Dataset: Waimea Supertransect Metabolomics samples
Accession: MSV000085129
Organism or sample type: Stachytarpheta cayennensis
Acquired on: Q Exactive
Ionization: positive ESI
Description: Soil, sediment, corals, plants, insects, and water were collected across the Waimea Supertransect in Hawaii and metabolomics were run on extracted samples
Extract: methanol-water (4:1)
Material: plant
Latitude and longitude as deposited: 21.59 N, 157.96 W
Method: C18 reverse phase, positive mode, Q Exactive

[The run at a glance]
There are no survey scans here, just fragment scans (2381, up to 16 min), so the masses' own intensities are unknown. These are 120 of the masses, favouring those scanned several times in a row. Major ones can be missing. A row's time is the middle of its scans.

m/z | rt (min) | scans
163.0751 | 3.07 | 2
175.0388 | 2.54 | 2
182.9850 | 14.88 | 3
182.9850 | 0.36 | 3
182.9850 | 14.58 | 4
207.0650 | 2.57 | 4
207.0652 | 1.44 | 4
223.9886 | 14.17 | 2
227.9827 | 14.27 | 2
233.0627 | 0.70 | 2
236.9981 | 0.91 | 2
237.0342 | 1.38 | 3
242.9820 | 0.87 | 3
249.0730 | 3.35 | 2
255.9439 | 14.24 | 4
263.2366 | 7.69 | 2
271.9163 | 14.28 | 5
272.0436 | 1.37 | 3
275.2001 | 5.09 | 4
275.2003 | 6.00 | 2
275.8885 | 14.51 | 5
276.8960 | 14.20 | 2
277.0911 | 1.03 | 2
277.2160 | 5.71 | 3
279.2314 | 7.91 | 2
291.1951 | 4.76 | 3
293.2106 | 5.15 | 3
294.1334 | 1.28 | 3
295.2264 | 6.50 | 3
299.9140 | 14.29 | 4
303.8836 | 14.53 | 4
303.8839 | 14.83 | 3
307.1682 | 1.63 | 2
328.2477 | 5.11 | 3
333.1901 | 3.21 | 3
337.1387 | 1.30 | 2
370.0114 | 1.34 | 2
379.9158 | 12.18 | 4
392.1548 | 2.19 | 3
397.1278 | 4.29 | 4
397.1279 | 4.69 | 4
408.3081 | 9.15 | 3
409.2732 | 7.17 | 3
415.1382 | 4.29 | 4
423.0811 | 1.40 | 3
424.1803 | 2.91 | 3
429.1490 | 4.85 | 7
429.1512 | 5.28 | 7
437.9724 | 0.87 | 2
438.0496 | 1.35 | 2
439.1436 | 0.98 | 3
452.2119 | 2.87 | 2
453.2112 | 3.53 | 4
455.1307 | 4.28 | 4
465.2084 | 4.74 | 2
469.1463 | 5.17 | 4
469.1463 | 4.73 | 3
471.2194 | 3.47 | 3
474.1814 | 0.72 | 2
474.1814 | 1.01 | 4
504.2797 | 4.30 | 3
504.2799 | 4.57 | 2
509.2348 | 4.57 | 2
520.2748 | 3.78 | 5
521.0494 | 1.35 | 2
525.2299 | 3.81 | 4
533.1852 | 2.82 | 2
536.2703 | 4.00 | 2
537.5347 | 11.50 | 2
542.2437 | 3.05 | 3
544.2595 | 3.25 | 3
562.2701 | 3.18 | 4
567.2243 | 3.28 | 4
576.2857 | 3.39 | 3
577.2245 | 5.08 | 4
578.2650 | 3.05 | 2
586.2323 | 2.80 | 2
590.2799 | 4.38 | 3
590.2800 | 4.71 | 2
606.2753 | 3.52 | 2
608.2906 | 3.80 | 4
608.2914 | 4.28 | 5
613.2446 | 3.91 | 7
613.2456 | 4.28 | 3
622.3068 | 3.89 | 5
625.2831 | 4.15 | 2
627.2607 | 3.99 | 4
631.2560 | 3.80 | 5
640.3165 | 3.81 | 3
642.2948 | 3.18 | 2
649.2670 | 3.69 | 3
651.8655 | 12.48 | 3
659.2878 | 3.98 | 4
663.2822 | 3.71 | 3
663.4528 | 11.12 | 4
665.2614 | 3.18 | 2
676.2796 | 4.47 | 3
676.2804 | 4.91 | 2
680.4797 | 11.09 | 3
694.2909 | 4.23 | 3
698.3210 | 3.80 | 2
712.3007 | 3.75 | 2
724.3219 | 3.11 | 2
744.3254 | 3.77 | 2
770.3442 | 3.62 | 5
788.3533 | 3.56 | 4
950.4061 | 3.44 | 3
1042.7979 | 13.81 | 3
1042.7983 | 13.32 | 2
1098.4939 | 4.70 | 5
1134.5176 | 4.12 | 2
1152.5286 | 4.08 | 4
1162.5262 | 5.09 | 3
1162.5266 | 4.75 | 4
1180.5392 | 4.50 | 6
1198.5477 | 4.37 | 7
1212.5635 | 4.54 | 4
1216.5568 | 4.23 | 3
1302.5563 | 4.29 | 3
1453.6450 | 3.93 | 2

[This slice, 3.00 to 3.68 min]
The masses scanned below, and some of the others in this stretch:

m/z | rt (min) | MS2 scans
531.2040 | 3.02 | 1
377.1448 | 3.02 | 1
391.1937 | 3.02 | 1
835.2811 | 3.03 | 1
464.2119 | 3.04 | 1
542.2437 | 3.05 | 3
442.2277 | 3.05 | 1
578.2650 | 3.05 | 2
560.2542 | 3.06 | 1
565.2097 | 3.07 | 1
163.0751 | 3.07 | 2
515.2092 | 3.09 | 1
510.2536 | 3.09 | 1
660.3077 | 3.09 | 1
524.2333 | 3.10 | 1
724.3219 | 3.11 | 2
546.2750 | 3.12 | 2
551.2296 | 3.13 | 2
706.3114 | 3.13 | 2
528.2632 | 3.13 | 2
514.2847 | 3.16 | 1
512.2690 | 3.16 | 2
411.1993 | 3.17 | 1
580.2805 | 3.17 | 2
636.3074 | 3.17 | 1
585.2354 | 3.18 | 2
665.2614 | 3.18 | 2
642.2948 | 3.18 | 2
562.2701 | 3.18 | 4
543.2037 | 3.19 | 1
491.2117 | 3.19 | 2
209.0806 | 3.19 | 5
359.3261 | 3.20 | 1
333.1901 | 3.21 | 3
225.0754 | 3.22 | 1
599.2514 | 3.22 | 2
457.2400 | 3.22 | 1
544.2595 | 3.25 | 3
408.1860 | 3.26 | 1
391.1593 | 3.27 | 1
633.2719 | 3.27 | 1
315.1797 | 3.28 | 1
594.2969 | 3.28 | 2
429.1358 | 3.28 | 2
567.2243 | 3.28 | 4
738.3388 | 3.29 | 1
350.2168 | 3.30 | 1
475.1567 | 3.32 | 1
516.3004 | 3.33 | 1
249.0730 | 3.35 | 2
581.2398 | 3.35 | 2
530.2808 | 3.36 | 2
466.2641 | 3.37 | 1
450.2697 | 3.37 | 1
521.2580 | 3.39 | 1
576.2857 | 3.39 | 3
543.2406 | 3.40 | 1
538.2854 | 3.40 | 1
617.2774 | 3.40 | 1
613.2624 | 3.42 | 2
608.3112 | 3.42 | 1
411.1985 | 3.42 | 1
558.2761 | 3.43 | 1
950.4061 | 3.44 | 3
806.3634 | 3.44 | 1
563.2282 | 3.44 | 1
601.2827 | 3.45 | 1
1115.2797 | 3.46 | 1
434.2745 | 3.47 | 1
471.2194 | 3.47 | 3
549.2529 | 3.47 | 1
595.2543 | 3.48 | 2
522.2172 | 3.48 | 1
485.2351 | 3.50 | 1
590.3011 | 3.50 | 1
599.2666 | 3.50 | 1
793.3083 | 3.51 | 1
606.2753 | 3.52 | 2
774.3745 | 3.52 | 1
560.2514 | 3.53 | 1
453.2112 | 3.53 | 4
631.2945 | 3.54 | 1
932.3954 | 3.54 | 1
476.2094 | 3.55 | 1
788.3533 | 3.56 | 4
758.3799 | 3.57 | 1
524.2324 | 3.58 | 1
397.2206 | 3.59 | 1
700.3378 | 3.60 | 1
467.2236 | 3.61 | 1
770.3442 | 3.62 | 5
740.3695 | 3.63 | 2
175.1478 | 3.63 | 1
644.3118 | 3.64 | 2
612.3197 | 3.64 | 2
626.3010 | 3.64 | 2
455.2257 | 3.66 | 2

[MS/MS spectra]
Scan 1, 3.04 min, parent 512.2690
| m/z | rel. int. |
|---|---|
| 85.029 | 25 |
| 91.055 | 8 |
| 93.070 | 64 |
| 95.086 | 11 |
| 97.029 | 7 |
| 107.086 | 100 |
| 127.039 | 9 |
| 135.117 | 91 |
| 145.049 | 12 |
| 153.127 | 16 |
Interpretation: Likely formula C22H38O12 ([M+NH4]+, ion C22H42NO12+). Likely class: Prenol lipids.

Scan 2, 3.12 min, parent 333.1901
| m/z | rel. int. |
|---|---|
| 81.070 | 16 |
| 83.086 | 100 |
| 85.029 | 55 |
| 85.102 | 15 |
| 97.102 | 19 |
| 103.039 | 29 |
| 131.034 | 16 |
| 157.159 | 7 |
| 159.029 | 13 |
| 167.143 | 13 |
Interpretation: Likely formula C16H28O7 ([M+H]+, ion C16H29O7+).

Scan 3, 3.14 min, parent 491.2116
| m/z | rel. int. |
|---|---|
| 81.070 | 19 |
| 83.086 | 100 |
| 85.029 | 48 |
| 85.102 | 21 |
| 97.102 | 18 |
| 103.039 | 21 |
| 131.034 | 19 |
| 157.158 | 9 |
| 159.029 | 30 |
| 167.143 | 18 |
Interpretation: Best ion formula, uncertain: C22H35O12+.

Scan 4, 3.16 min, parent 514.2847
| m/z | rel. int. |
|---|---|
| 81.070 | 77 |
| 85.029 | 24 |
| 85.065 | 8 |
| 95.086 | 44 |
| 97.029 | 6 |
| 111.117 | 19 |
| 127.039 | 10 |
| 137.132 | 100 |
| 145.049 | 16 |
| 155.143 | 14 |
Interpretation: Likely formula C22H40O12 ([M+NH4]+, ion C22H44NO12+).

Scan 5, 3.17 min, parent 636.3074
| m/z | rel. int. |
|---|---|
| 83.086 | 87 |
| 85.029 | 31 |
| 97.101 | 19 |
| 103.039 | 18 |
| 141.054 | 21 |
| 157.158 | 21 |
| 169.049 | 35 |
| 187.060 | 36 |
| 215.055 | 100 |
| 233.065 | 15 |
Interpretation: Fragments with one fitting formula: 157.158 C10H21O+, 141.054 C7H9O3+, 97.101 C7H13+, 85.029 C4H5O2+, 83.086 C6H11+.

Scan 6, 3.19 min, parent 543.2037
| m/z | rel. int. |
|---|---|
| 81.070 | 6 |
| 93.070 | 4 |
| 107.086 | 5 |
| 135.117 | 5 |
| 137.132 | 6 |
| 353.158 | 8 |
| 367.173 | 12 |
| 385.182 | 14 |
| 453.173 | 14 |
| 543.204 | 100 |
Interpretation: Precursor loses C6H8O6 to 367.173. Best ion formula, uncertain: C23H36NaO13+.

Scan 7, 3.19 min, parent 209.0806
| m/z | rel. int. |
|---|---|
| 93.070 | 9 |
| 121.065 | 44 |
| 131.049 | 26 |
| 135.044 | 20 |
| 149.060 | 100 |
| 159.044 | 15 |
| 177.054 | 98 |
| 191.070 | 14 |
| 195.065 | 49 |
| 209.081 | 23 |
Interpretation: Composition C11H13O4+; not identified further.

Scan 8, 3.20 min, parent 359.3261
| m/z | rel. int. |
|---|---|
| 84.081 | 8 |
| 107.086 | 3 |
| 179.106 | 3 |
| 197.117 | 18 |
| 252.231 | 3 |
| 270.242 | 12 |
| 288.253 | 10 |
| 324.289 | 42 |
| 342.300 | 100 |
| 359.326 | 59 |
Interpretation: Likely formula C20H42N2O3 ([M+H]+, ion C20H43N2O3+).

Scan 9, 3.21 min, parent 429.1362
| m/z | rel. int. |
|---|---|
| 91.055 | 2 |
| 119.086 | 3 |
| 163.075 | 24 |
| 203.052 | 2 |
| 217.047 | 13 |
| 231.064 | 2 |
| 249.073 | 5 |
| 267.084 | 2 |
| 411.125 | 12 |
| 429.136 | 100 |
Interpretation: Likely formula C17H26O11 ([M+Na]+, ion C17H26NaO11+). Likely class: Prenol lipids.
Structure candidates for C17H26O11 [M+Na]+, most likely first:
Ipolamiide, COC(=O)C1=COC(OC2OC(CO)C(O)C(O)C2O)C2C(C)(O)CCC12O (0.07)
Shanzhiside methyl ester, COC(=O)C1=COC(OC2OC(CO)C(O)C(O)C2O)C2C1C(O)CC2(C)O (0.04)
other (0.89)

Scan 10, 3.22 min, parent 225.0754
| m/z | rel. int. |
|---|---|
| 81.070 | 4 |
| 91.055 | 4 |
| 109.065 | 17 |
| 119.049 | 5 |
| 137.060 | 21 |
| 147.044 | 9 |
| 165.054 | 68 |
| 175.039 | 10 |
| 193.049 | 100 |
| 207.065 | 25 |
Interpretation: Composition C11H13O5+; not identified further.

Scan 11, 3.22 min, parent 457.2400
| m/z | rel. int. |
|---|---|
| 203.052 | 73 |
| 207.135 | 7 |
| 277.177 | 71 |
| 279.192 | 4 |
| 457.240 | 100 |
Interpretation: Likely formula C21H38O9 ([M+Na]+, ion C21H38NaO9+). Likely class: Prenol lipids.

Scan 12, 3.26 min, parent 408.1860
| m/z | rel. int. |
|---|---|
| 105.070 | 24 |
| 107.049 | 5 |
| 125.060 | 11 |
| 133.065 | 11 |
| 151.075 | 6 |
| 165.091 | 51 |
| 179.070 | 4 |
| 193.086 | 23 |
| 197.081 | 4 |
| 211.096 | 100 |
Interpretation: Likely formula C17H26O10 ([M+NH4]+, ion C17H30NO10+). Likely class: Prenol lipids.
Structure candidates for C17H26O10 [M+NH4]+, most likely first:
Mussaenoside, COC(=O)C1=COC(OC2OC(CO)C(O)C(O)C2O)C2C1CCC2(C)O (0.13)
COC(=O)C1COC(OC2OC(CO)C(O)C(O)C2O)C2C(CO)=CCC12 (0.09)
other (0.78)

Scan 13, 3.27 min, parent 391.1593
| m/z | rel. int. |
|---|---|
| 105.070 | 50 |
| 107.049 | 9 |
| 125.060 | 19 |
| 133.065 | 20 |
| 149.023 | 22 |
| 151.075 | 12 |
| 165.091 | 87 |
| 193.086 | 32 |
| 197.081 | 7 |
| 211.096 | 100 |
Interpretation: Appears at about the same time as scan 12, and together they fit one molecule, C17H26O10, as [M+NH4]+ there and [M+H]+ here. The ion is then C17H27O10+.
Structure candidates for C17H26O10 [M+H]+, most likely first:
Mussaenoside, COC(=O)C1=COC(OC2OC(CO)C(O)C(O)C2O)C2C1CCC2(C)O (0.17)
COC(=O)C1COC(OC2OC(CO)C(O)C(O)C2O)C2C(CO)=CCC12 (0.08)
COC(=O)C1COC(=O)C2C(C)CC(OC3OC(CO)C(O)C(O)C3O)C12 (0.05)
COC(=O)C1=COC(OCC2OC(O)C(O)C(O)C2O)C2C1CCC2(C)O (0.05)
other (0.65)

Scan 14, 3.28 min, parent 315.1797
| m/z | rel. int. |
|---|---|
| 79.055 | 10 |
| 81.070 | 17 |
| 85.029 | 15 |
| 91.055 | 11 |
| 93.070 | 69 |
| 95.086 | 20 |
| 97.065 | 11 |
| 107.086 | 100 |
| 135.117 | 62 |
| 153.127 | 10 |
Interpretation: Composition C16H27O6+; not identified further.

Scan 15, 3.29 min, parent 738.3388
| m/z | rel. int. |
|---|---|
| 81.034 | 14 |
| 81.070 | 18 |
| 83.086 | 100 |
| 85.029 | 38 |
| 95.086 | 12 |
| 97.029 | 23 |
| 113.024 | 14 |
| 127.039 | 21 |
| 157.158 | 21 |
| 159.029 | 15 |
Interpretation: Fragments with one fitting formula: 127.039 C6H7O3+, 97.029 C5H5O2+, 85.029 C4H5O2+, 83.086 C6H11+, 81.070 C6H9+. Candidate ion formulas, none certain: C29H56NO20+, score 0.42.

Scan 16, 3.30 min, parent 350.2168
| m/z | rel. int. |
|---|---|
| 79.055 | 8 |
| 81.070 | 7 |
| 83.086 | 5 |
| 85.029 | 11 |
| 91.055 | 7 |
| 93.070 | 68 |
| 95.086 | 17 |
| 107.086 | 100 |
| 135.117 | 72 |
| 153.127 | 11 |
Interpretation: Likely formula C16H28O7 ([M+NH4]+, ion C16H32NO7+). Likely class: Prenol lipids.
Structure candidates for C16H28O7 [M+NH4]+, most likely first:
CC(C)C1(OC2OC(CO)C(O)C(O)C2O)CC=C(CO)CC1 (0.05)
CC(C)=CCC(O)C(C)=CCOC1OC(CO)C(O)C(O)C1O (0.05)
other (0.90)

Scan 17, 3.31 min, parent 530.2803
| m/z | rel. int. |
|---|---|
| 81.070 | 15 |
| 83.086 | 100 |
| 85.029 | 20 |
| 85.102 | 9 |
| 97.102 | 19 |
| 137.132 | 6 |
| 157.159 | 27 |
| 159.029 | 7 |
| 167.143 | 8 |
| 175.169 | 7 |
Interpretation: Likely formula C22H40O13 ([M+NH4]+, ion C22H44NO13+). Likely class: Fatty Acyls.

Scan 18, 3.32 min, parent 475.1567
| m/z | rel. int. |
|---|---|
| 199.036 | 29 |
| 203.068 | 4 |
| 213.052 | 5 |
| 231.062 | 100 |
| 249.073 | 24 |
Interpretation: Composition C22H28NaO10+; not identified further. Likely class: Prenol lipids.

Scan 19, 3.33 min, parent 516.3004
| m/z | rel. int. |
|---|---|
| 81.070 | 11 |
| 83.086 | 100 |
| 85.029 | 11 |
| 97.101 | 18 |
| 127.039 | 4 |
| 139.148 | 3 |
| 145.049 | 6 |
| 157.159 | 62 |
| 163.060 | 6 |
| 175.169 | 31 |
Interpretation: Likely formula C22H42O12 ([M+NH4]+, ion C22H46NO12+). Likely class: Fatty Acyls.

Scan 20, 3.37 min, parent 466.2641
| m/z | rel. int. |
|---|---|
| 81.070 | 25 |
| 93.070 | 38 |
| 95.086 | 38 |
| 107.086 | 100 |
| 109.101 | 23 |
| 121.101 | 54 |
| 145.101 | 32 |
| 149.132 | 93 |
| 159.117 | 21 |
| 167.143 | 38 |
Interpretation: Likely formula C21H36O10 ([M+NH4]+, ion C21H40NO10+).

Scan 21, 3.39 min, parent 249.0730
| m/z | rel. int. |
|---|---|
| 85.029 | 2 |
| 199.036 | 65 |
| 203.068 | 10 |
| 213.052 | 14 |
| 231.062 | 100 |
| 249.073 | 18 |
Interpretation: Composition C11H14NaO5+; not identified further. Likely class: Prenol lipids. Possibly formed in the source.

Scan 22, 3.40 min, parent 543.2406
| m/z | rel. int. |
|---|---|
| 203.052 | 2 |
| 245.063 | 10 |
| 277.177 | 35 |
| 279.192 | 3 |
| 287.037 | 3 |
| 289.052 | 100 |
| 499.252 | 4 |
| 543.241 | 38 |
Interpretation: Likely formula C24H40O12 ([M+Na]+, ion C24H40NaO12+).

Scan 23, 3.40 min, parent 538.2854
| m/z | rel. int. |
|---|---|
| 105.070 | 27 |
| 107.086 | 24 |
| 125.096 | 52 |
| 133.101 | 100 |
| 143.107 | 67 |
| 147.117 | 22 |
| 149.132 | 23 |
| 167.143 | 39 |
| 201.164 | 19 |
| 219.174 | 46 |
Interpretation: Appears at about the same time as scan 22, and the two masses fit one molecule, C24H40O12, as [M+Na]+ there and [M+NH4]+ here. So this ion is probably C24H44NO12+.

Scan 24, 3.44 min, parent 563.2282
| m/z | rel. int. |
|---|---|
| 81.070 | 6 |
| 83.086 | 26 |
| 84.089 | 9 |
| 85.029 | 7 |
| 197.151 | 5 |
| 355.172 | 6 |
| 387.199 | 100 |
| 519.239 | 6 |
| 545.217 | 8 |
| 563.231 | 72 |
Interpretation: The ion is best explained as C26H28FN10O4+.

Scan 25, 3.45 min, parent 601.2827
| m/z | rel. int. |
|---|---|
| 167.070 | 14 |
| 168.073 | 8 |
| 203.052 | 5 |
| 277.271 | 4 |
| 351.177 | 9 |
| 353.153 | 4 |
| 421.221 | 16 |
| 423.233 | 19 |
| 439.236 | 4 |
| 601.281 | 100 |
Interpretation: Precursor loses C6H12O6 to 421.221. Composition C27H46NaO13+; not identified further. This scan alone may not settle the call.

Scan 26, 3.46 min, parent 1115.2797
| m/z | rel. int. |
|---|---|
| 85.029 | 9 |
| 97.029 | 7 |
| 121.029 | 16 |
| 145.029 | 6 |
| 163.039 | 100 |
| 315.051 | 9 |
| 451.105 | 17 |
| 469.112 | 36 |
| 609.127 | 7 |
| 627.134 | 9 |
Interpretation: Fragments with one fitting formula: 97.029 C5H5O2+, 85.029 C4H5O2+.

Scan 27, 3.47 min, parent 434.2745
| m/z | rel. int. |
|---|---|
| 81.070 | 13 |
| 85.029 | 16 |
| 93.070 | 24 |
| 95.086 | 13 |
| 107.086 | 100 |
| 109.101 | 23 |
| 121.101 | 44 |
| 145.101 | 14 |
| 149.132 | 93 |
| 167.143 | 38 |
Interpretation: Likely formula C21H36O8 ([M+NH4]+, ion C21H40NO8+). Likely class: Prenol lipids.

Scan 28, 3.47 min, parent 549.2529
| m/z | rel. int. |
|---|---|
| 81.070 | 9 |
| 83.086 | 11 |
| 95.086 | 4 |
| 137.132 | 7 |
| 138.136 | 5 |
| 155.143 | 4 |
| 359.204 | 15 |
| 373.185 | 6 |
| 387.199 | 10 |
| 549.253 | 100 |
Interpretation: Likely formula C25H40O13 ([M+H]+, ion C25H41O13+). Likely class: Fatty Acyls. This scan alone may not settle the call.

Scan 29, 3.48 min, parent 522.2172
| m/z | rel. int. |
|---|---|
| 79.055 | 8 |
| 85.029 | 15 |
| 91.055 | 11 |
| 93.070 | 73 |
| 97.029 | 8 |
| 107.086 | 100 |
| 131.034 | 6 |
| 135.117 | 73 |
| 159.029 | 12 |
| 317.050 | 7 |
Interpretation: Likely formula C22H32O13 ([M+NH4]+, ion C22H36NO13+).

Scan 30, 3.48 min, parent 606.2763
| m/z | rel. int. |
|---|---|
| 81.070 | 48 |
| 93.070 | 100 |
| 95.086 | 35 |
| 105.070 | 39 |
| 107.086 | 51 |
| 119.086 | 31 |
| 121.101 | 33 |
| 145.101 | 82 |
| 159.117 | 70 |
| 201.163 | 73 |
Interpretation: Fragments with one fitting formula: 159.117 C12H15+, 145.101 C11H13+, 107.086 C8H11+, 93.070 C7H9+, 81.070 C6H9+.

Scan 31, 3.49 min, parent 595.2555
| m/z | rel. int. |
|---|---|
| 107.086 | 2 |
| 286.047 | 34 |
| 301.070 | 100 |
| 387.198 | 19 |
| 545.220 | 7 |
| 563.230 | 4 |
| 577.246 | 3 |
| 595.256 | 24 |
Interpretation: Candidate ion formulas, none certain: C30H43O10S+, score 0.19.

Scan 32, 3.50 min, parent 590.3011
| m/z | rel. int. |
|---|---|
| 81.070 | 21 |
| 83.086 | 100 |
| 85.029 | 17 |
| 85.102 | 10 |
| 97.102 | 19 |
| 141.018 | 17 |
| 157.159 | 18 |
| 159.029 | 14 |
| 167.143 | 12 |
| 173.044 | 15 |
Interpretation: Fragments with one fitting formula: 157.159 C10H21O+, 97.102 C7H13+, 85.029 C4H5O2+, 83.086 C6H11+, 81.070 C6H9+. Candidate ion formulas, none certain: C24H48NO15+, score 0.78. The first would be C24H44O15 as [M+NH4]+.

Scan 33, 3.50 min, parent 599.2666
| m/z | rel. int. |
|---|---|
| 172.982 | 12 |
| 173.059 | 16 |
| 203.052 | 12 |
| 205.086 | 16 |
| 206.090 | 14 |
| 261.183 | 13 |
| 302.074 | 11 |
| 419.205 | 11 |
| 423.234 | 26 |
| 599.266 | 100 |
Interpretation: Precursor loses C6H12O6 to 419.205. Best ion formula, uncertain: C27H44NaO13+.

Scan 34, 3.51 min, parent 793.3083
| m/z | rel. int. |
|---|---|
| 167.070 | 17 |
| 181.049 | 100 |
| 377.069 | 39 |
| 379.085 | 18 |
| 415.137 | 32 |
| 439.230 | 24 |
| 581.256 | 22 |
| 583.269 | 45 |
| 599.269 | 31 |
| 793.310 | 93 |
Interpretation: No annotation.

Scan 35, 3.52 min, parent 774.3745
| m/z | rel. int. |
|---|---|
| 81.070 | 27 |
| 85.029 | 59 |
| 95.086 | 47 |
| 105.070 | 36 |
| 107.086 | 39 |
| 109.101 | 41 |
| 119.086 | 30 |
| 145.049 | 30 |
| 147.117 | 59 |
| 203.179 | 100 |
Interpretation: Best ion formula, uncertain: C33H60NO19+. This ion alone may not settle the call.

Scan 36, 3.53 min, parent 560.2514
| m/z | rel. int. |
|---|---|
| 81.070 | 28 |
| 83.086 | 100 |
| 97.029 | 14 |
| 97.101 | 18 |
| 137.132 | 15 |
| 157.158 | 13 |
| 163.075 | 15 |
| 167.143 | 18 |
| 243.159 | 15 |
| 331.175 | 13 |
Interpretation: Fragments with one fitting formula: 167.143 C11H19O+, 137.132 C10H17+, 97.101 C7H13+, 83.086 C6H11+, 81.070 C6H9+. Candidate ion formulas, none certain: C26H42NO10S+, score 0.32.

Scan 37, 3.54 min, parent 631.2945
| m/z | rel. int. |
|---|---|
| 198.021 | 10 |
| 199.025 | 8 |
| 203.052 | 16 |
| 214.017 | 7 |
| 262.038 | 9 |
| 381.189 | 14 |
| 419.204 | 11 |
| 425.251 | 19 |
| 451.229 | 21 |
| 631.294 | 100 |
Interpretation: Unknown.

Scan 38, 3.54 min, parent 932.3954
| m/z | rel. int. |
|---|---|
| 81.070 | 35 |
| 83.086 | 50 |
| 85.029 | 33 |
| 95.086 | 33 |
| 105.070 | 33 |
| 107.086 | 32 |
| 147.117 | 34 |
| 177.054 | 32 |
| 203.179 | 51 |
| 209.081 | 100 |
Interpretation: Fragments with one fitting formula: 147.117 C11H15+, 105.070 C8H9+, 85.029 C4H5O2+, 83.086 C6H11+, 81.070 C6H9+.

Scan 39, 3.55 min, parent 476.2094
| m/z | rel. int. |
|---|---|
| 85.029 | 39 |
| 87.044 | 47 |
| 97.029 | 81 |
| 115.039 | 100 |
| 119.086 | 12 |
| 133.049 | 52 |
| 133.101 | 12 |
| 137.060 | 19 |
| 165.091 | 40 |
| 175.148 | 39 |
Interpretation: Fragments with one fitting formula: 133.049 C5H9O4+, 115.039 C5H7O3+, 97.029 C5H5O2+, 87.044 C4H7O2+, 85.029 C4H5O2+. Candidate ion formulas, none certain: C25H34NO6S+, score 0.81. The first would be C25H33NO6S as [M+H]+.

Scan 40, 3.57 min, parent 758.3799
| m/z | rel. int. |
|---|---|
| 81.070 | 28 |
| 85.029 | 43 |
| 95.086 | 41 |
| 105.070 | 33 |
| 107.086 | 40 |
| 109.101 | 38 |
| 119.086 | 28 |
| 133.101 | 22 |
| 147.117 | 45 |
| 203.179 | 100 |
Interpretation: Best ion formula, uncertain: C33H60NO18+. This ion alone may not settle the call.

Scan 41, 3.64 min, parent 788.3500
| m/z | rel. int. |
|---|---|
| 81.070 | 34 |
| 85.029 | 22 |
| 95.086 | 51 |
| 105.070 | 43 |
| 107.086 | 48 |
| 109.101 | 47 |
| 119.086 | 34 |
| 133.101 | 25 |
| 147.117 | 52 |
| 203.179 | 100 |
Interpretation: Fragments with one fitting formula: 147.117 C11H15+, 109.101 C8H13+, 107.086 C8H11+, 105.070 C8H9+, 95.086 C7H11+.

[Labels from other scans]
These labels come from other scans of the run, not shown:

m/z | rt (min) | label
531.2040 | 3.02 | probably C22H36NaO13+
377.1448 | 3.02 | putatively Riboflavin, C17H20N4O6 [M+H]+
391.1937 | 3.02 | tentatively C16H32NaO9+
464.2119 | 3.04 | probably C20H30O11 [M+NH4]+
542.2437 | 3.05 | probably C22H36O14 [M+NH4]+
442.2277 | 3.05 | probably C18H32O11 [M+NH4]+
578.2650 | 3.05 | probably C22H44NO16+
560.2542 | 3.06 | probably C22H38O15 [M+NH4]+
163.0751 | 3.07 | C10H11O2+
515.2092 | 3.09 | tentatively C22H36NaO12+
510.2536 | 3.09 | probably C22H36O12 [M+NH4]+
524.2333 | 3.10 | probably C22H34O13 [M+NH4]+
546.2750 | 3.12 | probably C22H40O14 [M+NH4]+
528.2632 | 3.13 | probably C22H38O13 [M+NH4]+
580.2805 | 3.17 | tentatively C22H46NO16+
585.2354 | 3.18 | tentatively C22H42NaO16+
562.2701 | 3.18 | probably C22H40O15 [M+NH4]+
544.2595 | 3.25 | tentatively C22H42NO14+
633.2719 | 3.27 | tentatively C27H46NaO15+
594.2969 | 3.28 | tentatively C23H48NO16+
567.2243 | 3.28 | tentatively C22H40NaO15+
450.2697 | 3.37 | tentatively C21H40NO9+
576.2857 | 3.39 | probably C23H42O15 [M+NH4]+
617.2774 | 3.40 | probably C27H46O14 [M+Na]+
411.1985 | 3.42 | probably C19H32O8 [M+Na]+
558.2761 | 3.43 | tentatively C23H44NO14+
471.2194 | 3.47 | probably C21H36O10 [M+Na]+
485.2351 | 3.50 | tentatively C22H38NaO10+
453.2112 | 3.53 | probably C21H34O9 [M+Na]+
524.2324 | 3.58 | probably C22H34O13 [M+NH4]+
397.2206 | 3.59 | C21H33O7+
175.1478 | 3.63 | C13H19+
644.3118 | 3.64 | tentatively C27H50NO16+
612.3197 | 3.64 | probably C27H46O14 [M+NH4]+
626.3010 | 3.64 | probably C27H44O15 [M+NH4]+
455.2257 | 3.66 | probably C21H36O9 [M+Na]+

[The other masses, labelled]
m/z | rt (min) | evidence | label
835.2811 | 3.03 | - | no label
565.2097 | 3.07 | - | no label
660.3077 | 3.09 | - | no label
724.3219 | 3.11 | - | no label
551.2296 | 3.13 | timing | probably [M+Na]+ of the molecule that gives 546.2750 (C22H40O14)
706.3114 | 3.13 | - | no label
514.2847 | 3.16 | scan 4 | probably C22H40O12 [M+NH4]+
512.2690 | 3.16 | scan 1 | probably C22H38O12 [M+NH4]+
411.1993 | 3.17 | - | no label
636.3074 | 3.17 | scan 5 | no label
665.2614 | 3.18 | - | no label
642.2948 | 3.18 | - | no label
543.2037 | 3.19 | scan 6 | tentatively C23H36NaO13+
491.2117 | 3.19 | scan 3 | tentatively C22H35O12+
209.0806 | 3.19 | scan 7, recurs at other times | C11H13O4+ (perhaps background, or a peak's tail)
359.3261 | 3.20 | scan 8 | probably C20H42N2O3 [M+H]+
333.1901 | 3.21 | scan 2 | probably C16H28O7 [M+H]+
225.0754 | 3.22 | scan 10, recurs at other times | C11H13O5+ (perhaps background, or a peak's tail)
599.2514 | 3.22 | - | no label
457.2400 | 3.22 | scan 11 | probably C21H38O9 [M+Na]+
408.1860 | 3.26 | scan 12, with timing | probably [M+NH4]+ of the molecule that gives 391.1593 (C17H26O10)
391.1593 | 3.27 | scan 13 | probably C17H26O10 [M+H]+
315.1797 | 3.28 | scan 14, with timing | probably [M+H-H2O]+ of the molecule that gives 350.2168 (C16H28O7)
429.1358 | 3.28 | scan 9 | probably C17H26O11 [M+Na]+
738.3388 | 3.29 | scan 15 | no label
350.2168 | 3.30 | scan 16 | probably C16H28O7 [M+NH4]+
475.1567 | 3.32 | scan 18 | C22H28NaO10+
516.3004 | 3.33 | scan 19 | probably C22H42O12 [M+NH4]+
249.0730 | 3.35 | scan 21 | C11H14NaO5+
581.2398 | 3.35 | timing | probably [M+Na]+ of the molecule that gives 576.2857 (C23H42O15)
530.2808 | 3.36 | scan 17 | probably C22H40O13 [M+NH4]+
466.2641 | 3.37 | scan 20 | probably C21H36O10 [M+NH4]+
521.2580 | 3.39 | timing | probably [M+H]+ of the molecule that gives 538.2854 (C24H40O12)
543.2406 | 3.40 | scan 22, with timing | probably [M+Na]+ of the molecule that gives 538.2854 (C24H40O12)
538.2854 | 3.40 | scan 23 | probably C24H40O12 [M+NH4]+
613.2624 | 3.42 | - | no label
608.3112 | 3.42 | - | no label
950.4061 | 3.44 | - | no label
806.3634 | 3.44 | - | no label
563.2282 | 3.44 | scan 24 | C26H28FN10O4+
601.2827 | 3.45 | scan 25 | probably C27H46NaO13+
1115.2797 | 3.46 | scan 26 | no label
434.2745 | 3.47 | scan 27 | probably C21H36O8 [M+NH4]+
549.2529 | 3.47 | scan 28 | probably C25H40O13 [M+H]+
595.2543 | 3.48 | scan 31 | no label
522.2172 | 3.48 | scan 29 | probably C22H32O13 [M+NH4]+
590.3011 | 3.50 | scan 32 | no label
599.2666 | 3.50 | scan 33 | tentatively C27H44NaO13+
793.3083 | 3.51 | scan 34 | no label
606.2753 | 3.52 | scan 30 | no label
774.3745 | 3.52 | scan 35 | tentatively C33H60NO19+
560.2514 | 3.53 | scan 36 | no label
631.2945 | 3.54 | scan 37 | no label
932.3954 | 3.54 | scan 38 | no label
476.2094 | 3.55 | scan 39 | no label
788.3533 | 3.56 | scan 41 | no label
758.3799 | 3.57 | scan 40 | tentatively C33H60NO18+
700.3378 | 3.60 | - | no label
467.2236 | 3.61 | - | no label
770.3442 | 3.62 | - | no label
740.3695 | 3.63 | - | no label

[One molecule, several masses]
- At 3.12 min, 2 masses probably come from one molecule, C22H40O14: 546.2750 [M+NH4]+ and 551.2296 [M+Na]+.
- At 3.27 min, 2 masses probably come from one molecule, C17H26O10: 391.1593 [M+H]+ and 408.1860 [M+NH4]+.
- At 3.30 min, 2 masses probably come from one molecule, C16H28O7: 350.2168 [M+NH4]+ and 315.1797 [M+H-H2O]+.
- At 3.39 min, 2 masses probably come from one molecule, C23H42O15: 576.2857 [M+NH4]+ and 581.2398 [M+Na]+.
- At 3.40 min, 3 masses probably come from one molecule, C24H40O12: 538.2854 [M+NH4]+, 521.2580 [M+H]+ and 543.2406 [M+Na]+.